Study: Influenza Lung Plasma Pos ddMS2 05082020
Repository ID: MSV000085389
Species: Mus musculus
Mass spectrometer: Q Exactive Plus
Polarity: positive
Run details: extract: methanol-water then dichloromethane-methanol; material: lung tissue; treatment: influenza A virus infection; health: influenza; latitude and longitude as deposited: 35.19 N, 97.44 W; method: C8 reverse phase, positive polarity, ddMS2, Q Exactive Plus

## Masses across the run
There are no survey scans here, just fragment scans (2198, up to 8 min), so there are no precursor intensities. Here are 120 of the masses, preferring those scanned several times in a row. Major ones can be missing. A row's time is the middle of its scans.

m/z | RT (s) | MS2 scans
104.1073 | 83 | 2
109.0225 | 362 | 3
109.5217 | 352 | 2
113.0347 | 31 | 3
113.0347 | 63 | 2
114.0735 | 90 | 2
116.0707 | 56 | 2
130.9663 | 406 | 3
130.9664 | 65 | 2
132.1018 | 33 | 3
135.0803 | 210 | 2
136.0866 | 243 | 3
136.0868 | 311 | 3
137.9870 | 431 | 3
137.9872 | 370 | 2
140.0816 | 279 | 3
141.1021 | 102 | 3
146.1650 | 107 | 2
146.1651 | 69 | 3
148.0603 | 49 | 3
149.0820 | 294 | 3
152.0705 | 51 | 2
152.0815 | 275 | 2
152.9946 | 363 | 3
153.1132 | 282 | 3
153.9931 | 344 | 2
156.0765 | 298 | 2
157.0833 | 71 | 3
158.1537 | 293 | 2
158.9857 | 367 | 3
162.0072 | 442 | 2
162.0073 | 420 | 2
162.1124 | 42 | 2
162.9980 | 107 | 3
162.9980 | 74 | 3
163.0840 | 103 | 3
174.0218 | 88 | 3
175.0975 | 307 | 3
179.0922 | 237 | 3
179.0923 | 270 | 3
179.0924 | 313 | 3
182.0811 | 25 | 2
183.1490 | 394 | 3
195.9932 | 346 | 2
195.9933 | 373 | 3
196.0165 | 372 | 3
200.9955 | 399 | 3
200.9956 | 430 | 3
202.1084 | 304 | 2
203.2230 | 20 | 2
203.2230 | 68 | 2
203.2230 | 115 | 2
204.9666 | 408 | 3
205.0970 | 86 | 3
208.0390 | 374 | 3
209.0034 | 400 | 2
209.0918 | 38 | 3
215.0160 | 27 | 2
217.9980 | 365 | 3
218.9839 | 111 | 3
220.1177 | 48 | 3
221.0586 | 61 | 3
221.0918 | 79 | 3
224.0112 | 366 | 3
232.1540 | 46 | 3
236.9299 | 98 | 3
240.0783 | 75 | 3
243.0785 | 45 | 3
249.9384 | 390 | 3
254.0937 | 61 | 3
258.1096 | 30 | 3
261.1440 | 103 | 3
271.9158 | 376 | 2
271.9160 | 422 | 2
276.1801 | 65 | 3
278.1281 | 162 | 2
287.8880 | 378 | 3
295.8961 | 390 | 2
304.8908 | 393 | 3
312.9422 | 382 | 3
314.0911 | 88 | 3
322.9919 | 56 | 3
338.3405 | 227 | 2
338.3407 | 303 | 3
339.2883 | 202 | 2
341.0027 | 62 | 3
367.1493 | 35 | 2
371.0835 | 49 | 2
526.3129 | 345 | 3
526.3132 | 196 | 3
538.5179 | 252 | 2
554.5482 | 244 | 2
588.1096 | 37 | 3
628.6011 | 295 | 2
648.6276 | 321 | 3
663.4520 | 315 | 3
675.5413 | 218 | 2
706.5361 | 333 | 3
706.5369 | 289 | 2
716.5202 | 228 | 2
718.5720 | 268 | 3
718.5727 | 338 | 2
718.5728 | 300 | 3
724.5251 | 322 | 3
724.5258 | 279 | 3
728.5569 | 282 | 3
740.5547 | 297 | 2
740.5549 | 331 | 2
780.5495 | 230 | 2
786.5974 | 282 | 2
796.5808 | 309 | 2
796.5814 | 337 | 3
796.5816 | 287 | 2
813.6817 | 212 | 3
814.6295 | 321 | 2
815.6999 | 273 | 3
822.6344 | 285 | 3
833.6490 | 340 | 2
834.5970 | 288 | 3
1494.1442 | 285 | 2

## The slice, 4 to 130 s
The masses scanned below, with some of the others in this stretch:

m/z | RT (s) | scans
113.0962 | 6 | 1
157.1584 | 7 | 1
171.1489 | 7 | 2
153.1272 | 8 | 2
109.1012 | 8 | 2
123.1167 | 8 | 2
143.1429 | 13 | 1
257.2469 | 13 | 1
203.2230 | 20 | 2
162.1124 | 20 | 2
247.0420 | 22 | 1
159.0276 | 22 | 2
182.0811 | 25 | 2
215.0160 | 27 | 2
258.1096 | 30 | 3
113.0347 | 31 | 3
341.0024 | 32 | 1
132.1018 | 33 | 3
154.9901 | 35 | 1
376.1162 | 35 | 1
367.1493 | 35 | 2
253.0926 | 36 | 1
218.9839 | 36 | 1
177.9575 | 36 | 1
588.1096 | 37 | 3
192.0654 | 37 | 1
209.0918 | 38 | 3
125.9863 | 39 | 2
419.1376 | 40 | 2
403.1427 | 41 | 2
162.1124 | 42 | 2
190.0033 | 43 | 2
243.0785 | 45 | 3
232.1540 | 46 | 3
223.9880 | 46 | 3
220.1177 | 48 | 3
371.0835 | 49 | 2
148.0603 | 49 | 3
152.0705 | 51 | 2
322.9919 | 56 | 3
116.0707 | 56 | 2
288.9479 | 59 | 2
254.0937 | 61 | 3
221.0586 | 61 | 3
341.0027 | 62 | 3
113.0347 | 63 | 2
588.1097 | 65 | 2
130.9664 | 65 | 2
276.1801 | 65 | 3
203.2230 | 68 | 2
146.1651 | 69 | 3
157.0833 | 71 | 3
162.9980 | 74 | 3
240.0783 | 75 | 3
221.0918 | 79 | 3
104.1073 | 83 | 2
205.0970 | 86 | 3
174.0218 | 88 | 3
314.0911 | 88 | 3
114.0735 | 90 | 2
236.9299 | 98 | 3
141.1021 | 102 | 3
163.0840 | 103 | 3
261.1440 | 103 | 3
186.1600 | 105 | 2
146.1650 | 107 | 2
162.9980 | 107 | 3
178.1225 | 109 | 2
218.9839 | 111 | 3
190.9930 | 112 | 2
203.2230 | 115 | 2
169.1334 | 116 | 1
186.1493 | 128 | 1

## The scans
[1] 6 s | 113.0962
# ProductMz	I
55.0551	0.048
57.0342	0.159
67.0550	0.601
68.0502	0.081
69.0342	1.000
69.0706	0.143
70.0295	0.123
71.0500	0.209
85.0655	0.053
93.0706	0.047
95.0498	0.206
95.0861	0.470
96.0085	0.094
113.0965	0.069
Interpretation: Ion C7H13O+, likely [M+H]+ of C7H12O; structure open. Class: Organooxygen compounds.
Structure candidates for C7H12O [M+H]+, most likely first: 4-Heptenal, CCC=CCCC=O 26%; 2-methylcyclohexanone, CC1CCCCC1=O 7%; 1-Hepten-3-one, C=CC(=O)CCCC 5%; 1,6-Heptadien-4-ol, C=CCC(O)CC=C 3%; something else 59%
Fragment ions: 55.0551: C4H7+ (C3H6O lost); 57.0342: C3H5O+ (C4H8 lost); 67.0550: C5H7+ (C2H6O lost); 69.0342: C4H5O+ (C3H8 lost); 69.0706: C5H9+ (C2H4O lost); 71.0500: C4H7O+ (C3H6 lost); 85.0655: C5H9O+ (C2H4 lost); 95.0861: C7H11+ (H2O lost); 113.0965: precursor

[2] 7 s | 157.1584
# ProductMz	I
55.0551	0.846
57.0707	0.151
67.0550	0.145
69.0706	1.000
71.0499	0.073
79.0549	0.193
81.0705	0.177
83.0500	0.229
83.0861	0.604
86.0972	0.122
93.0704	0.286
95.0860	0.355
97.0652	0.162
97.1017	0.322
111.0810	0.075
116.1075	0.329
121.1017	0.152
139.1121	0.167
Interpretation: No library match. Formula: undetermined. Low-mass fragments fit 97.1017 C7H13+, 86.0972 C5H12N+, 83.0861 C6H11+, 71.0499 C4H7O+, 69.0706 C5H9+, 57.0707 C4H9+, 55.0551 C4H7+.

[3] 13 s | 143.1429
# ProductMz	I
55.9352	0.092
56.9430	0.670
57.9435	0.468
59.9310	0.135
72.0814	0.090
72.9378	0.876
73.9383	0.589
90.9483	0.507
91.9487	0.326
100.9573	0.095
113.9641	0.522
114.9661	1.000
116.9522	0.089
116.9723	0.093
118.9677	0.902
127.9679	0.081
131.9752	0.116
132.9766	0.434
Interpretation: Reads as inorganic or metal-containing ion.

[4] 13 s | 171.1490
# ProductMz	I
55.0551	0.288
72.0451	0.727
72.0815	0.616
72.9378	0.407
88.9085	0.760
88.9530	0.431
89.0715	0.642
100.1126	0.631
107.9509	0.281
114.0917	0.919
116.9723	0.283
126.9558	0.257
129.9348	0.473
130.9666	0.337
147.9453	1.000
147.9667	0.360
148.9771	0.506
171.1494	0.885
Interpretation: Tentative composition C9H19N2O+. This scan alone may not settle the call. Some main peaks are unassigned, so the spectrum may be mixed.

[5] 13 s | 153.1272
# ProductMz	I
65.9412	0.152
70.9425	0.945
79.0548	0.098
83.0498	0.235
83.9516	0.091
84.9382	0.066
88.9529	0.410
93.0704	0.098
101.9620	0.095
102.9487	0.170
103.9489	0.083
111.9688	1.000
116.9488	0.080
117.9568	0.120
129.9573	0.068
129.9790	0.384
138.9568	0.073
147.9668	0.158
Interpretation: The ion is C10H17O+. Some main peaks are unassigned, so the spectrum may be mixed.

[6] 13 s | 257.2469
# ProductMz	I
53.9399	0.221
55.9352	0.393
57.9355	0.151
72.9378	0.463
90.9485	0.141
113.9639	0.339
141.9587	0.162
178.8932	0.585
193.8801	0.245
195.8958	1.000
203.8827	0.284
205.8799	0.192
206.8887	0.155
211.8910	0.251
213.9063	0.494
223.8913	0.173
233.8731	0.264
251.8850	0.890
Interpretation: Reads as inorganic or metal-containing ion.

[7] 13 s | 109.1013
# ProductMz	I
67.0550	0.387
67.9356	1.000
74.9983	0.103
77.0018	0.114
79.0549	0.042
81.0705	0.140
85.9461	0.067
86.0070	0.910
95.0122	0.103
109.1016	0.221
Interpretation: The ion is C8H13+. This scan alone may not settle the call. Some main peaks are unassigned, so the spectrum may be mixed.

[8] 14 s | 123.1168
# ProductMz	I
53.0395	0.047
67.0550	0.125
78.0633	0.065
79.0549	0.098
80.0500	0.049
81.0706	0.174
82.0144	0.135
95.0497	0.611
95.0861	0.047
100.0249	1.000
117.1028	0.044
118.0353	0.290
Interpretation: Tentative composition C9H15+. Some main peaks are unassigned, so the spectrum may be mixed.

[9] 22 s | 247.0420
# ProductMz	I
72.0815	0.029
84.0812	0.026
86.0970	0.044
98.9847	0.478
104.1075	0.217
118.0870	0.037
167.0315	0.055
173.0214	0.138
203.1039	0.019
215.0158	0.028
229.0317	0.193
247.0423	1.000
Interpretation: Ion C7H12NaO8+, likely [M+Na]+ of C7H12O8; structure open.
Structure candidates for C7H12O8 [M+Na]+, most likely first: 2,3,5-trihydroxy-4-methoxyhexanedioic acid, COC(C(O)C(=O)O)C(O)C(O)C(=O)O 6%; 2,3,4-trihydroxy-5-methoxyhexanedioic acid, COC(C(=O)O)C(O)C(O)C(O)C(=O)O (in silico) 4%; 3,4,5,6-tetrahydroxy-3-methoxyoxane-2-carboxylic acid, COC1(O)C(C(=O)O)OC(O)C(O)C1O 4%; something else 86%
Fragment ions: 167.0315: C6H8NaO4+ (CH4O4 lost); 229.0317: C7H10NaO7+ (H2O lost); 247.0423: precursor

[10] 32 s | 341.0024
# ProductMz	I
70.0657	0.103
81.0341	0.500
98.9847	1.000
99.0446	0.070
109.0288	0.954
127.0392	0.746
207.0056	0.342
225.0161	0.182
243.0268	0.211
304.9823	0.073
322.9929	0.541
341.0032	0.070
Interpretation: [M+H]+, C6H14O12P2, OP(=O)(O)OCC1(O)OC(COP(=O)(O)O)C(O)C1O, Fosfructose [level 2] Alternative with the same formula: Inositol 3,4-bisphosphate (O=P(O)(O)OC1C(O)C(O)C(O)C(O)C1OP(=O)(O)O). (Organic oxygen compounds > Organooxygen compounds).
Fragment ions: 81.0341: C5H5O+; 98.9847: H4O4P+; 99.0446: C5H7O2+; 109.0288: C6H5O2+; 127.0392: C6H7O3+; 304.9823: C6H11O10P2+ (2 H2O lost); 322.9929: C6H13O11P2+ (H2O lost); 341.0032: precursor

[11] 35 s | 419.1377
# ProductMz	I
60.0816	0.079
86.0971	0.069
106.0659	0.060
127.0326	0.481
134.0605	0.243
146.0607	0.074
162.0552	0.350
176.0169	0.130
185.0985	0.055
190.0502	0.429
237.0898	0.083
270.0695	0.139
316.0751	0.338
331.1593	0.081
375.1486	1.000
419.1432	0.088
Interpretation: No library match. Ranked ion formulas (unconfirmed): C19H23N4O5S+, score 0.59. If right, neutral C19H22N4O5S, [M+H]+. Assuming C19H23N4O5S+: assigned product ions: 375.1486 C18H23N4O3S+, 331.1593 C17H23N4OS+, 316.0751 C15H14N3O3S+, 270.0695 C14H12N3OS+, 190.0502 C10H8NO3+, 176.0169 C9H6NOS+, 162.0552 C9H8NO2+, 146.0607 C9H8NO+, 134.0605 C8H8NO+, 127.0326 C5H7N2S+, 106.0659 C7H8N+, 86.0971 C5H12N+, 60.0816 C3H10N+.

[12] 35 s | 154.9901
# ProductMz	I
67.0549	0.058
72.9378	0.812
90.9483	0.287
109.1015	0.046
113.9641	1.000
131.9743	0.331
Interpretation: Reads as inorganic or metal-containing ion.

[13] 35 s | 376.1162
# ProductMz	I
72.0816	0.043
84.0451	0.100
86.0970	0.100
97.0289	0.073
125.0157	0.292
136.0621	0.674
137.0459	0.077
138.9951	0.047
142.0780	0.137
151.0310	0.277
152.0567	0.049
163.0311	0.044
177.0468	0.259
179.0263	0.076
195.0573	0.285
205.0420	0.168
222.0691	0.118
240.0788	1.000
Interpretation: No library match. Formula: undetermined. Low-mass fragments fit 97.0289 C5H5O2+, 86.0970 C5H12N+, 84.0451 C4H6NO+.

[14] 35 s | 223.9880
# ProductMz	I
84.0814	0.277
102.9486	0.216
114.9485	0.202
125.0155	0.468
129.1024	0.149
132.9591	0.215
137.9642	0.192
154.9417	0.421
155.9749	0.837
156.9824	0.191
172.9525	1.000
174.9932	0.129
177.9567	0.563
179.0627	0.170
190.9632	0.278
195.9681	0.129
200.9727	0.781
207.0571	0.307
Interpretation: Reads as inorganic or metal-containing ion.

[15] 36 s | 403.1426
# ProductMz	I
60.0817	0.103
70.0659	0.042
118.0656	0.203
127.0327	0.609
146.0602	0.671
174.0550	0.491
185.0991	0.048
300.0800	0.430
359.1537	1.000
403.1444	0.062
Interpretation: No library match. Ranked ion formulas (unconfirmed): C19H23N4O4S+, score 0.68. If right, neutral C19H22N4O4S, [M+H]+. Assuming C19H23N4O4S+: assigned product ions: 359.1537 C18H23N4O2S+, 300.0800 C15H14N3O2S+, 174.0550 C10H8NO2+, 146.0602 C9H8NO+, 127.0327 C5H7N2S+, 118.0656 C8H8N+, 70.0659 C4H8N+, 60.0817 C3H10N+. Neutral losses: CO2 to 359.1537.

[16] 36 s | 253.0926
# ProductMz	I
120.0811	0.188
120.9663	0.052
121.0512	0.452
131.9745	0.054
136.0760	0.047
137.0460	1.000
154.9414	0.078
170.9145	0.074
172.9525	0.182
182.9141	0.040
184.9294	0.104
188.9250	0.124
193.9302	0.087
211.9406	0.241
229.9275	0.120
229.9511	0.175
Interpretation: The ion is C10H13N4O4+.
Structure candidates for C10H12N4O4 [M+H]+, most likely first: Deoxyinosine, O=c1[nH]cnc2c1ncn2C1CC(O)C(CO)O1 11%; Nebularine, OCC1OC(n2cnc3cncnc32)C(O)C1O 8%; O=c1[nH]cnc2c1cnn2C1OC(CO)CC1O 5%; something else 76%
Fragment ions: 120.0811: C8H10N+ (C2H3N3O4 lost); 121.0512: C5H5N4+ (C5H8O4 lost); 136.0760: C8H10NO+ (C2H3N3O3 lost); 137.0460: C5H5N4O+ (C5H8O3 lost)

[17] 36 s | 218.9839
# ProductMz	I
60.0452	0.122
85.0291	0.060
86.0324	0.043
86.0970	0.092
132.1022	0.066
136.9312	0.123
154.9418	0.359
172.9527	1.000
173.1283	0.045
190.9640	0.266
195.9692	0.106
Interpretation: Reads as inorganic or metal-containing ion.

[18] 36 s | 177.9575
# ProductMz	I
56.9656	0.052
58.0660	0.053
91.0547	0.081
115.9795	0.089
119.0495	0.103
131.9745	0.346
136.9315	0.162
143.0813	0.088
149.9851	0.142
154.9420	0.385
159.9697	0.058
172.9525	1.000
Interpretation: Reads as inorganic or metal-containing ion.

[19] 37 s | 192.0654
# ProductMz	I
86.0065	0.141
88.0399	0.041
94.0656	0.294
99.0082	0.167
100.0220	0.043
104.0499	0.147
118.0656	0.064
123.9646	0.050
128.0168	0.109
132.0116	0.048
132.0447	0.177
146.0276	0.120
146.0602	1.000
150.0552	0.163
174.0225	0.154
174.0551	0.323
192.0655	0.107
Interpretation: The ion is C10H10NO3+.
Fragment ions: 88.0399: C3H6NO2+ (C7H4O lost); 94.0656: C6H8N+ (C4H2O3 lost); 99.0082: C4H3O3+ (C6H7N lost); 104.0499: C7H6N+ (C3H4O3 lost); 118.0656: C8H8N+ (C2H2O3 lost); 132.0447: C8H6NO+ (C2H4O2 lost); 146.0602: C9H8NO+ (CH2O2 lost); 150.0552: C8H8NO2+ (C2H2O lost); 174.0551: C10H8NO2+ (H2O lost); 192.0655: precursor

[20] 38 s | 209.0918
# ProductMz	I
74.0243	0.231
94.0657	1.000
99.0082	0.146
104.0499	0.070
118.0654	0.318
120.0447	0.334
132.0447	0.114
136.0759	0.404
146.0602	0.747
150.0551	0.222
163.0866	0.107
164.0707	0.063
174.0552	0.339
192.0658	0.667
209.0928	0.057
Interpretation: [M+H]+ of Kynurenine (C10H12N2O3); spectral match. Nc1ccccc1C(=O)CC(N)C(=O)O. Belongs to Organic oxygen compounds > Organooxygen compounds.
Fragment ions: 74.0243: C2H4NO2+ (C8H9NO lost); 94.0657: C6H8N+ (piece *c1ccccc1N); 99.0082: C4H3O3+ (C6H10N2 lost); 104.0499: C7H6N+ (C3H7NO3 lost); 118.0654: C8H8N+ (C2H5NO3 lost); 120.0447: C7H6NO+ (piece *C(=O)c1ccccc1N); 132.0447: C8H6NO+ (C2H7NO2 lost); 136.0759: C8H10NO+ (piece *CC(=O)c1ccccc1N); 146.0602: C9H8NO+ (CH5NO2 lost); 150.0551: C8H8NO2+ (C2H5NO lost); 163.0866: C9H11N2O+ (CH2O2 lost); 164.0707: C9H10NO2+ (CH3NO lost); 174.0552: C10H8NO2+ (H2O + NH3 lost); 192.0658: C10H10NO3+ (NH3 lost); 209.0928: precursor

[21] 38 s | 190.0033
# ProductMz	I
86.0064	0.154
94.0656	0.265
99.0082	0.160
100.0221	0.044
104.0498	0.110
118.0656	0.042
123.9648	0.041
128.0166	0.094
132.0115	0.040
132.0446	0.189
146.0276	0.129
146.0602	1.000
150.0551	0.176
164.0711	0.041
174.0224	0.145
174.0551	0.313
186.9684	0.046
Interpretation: Reads as inorganic or metal-containing ion. This scan alone may not settle the call.

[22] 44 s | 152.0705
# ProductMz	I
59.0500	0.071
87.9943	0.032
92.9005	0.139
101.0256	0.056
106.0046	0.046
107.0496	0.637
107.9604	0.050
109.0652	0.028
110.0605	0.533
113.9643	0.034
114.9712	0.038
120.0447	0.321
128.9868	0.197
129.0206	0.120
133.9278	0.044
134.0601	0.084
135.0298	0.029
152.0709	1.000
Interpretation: The ion is C8H10NO2+.
Fragment ions: 59.0500: C3H7O+ (C5H3NO lost); 107.0496: C7H7O+ (CH3NO lost); 109.0652: C7H9O+ (HNCO lost); 110.0605: C6H8NO+ (C2H2O lost); 120.0447: C7H6NO+ (CH4O lost); 134.0601: C8H8NO+ (H2O lost); 152.0709: precursor

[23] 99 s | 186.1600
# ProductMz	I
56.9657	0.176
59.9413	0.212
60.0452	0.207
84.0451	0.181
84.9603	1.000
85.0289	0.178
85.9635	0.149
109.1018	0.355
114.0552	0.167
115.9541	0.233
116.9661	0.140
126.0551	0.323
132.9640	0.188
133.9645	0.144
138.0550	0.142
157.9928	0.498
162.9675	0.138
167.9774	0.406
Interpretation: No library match. Formula: undetermined. Low-mass fragments fit 109.1018 C8H13+, 84.0451 C4H6NO+, 60.0452 C2H6NO+. Commonly read as 84.0451 (glutamate or glutamine fragment), though other structures fit.

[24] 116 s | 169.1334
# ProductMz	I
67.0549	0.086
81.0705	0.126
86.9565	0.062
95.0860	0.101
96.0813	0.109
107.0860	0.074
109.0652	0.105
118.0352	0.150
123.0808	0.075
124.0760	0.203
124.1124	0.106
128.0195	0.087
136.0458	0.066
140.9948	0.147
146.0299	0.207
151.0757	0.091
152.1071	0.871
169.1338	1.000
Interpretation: Tentative composition C9H17N2O+.
Fragment ions: 67.0549: C5H7+ (C4H10N2O lost); 81.0705: C6H9+ (C3H8N2O lost); 95.0860: C7H11+ (C2H6N2O lost); 96.0813: C6H10N+ (C3H7NO lost); 107.0860: C8H11+ (CH6N2O lost); 109.0652: C7H9O+ (C2H8N2 lost); 123.0808: C8H11O+ (CH6N2 lost); 124.0760: C7H10NO+ (C2H7N lost); 124.1124: C8H14N+ (CH3NO lost); 152.1071: C9H14NO+ (NH3 lost); 169.1338: precursor

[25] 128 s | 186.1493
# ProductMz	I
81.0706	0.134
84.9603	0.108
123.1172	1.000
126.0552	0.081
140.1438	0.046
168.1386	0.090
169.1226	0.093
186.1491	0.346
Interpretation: The ion is C10H20NO2+.
Fragment ions: 81.0706: C6H9+ (C4H11NO2 lost); 123.1172: C9H15+ (CH5NO2 lost); 140.1438: C9H18N+ (CH2O2 lost); 168.1386: C10H18NO+ (H2O lost); 169.1226: C10H17O2+ (NH3 lost); 186.1491: precursor

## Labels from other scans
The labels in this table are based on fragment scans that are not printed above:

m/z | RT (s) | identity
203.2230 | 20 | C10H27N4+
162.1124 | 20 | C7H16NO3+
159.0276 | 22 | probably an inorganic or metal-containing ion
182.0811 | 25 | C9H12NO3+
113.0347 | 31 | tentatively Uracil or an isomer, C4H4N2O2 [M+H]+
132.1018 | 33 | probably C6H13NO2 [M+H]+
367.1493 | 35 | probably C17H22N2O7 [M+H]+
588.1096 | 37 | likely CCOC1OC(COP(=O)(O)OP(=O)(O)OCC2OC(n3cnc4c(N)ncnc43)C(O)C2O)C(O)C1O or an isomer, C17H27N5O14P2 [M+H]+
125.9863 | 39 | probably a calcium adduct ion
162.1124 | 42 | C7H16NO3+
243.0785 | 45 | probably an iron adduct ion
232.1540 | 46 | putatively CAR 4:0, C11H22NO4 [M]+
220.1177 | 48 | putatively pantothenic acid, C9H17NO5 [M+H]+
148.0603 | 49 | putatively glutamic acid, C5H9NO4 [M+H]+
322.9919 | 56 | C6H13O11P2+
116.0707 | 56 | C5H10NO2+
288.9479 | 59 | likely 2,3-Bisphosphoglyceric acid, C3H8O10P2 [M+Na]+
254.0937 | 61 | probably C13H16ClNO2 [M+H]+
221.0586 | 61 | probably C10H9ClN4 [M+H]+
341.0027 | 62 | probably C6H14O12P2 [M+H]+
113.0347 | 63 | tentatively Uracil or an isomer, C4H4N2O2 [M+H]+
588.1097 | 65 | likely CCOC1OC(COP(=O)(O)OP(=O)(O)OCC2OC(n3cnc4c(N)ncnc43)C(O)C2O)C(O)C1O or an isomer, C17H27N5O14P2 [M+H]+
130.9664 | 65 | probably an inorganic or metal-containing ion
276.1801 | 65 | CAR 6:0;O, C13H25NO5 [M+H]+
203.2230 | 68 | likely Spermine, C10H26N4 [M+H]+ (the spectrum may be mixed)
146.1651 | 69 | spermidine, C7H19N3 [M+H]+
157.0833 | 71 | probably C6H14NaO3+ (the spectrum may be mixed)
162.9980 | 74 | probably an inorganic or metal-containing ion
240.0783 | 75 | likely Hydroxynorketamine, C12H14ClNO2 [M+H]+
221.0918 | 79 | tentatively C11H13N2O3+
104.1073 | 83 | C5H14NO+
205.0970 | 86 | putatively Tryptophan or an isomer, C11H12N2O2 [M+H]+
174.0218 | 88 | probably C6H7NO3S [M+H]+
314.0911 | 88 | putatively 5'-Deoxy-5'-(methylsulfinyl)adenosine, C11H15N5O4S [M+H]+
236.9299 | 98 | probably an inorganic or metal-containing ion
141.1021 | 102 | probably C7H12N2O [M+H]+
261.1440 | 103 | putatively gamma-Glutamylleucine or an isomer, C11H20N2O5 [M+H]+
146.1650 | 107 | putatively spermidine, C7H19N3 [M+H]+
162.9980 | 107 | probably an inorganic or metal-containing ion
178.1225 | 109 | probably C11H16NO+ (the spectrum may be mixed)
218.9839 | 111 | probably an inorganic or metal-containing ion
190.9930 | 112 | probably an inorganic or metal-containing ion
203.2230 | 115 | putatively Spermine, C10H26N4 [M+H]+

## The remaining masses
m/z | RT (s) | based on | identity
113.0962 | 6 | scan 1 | probably C7H12O [M+H]+
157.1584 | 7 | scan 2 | unlabelled
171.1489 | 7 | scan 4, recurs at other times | tentatively C9H19N2O+ (the spectrum may be mixed) (perhaps background, or a peak's tail)
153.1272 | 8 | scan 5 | probably C10H17O+ (the spectrum may be mixed)
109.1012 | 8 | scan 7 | probably C8H13+ (the spectrum may be mixed)
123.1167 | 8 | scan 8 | tentatively C9H15+ (the spectrum may be mixed)
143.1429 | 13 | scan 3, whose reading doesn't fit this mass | unlabelled
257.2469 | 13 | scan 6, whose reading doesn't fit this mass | unlabelled
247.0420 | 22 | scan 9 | probably C7H12O8 [M+Na]+
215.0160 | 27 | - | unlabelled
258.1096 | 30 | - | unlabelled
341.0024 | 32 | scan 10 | putatively Fosfructose or an isomer, C6H14O12P2 [M+H]+
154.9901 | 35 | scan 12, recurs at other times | probably an inorganic or metal-containing ion (perhaps background, or a peak's tail)
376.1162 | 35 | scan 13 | unlabelled
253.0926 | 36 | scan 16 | C10H13N4O4+
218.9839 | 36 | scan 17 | probably an inorganic or metal-containing ion
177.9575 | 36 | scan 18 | probably an inorganic or metal-containing ion
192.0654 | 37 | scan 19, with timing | probably [M+H-NH3]+ of the molecule that gives 209.0918 (putatively Kynurenine)
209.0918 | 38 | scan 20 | putatively Kynurenine, C10H12N2O3 [M+H]+
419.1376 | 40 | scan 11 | unlabelled
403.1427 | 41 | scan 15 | unlabelled
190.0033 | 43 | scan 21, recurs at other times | probably an inorganic or metal-containing ion (perhaps background, or a peak's tail)
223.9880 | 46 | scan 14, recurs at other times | probably an inorganic or metal-containing ion (perhaps background, or a peak's tail)
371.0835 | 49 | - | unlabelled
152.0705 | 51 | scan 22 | C8H10NO2+
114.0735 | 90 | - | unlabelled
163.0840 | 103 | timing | probably [M+Na]+ of the molecule that gives 141.1021 (C7H12N2O)
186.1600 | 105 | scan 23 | unlabelled
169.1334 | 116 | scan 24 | tentatively C9H17N2O+
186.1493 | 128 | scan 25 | C10H20NO2+

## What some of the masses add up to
- At 38 s, 2 masses probably come from one molecule, putatively Kynurenine (C10H12N2O3): 209.0918 [M+H]+ and 192.0654 [M+H-NH3]+.
- At 102 s, 2 masses probably come from one molecule, C7H12N2O: 141.1021 [M+H]+ and 163.0840 [M+Na]+.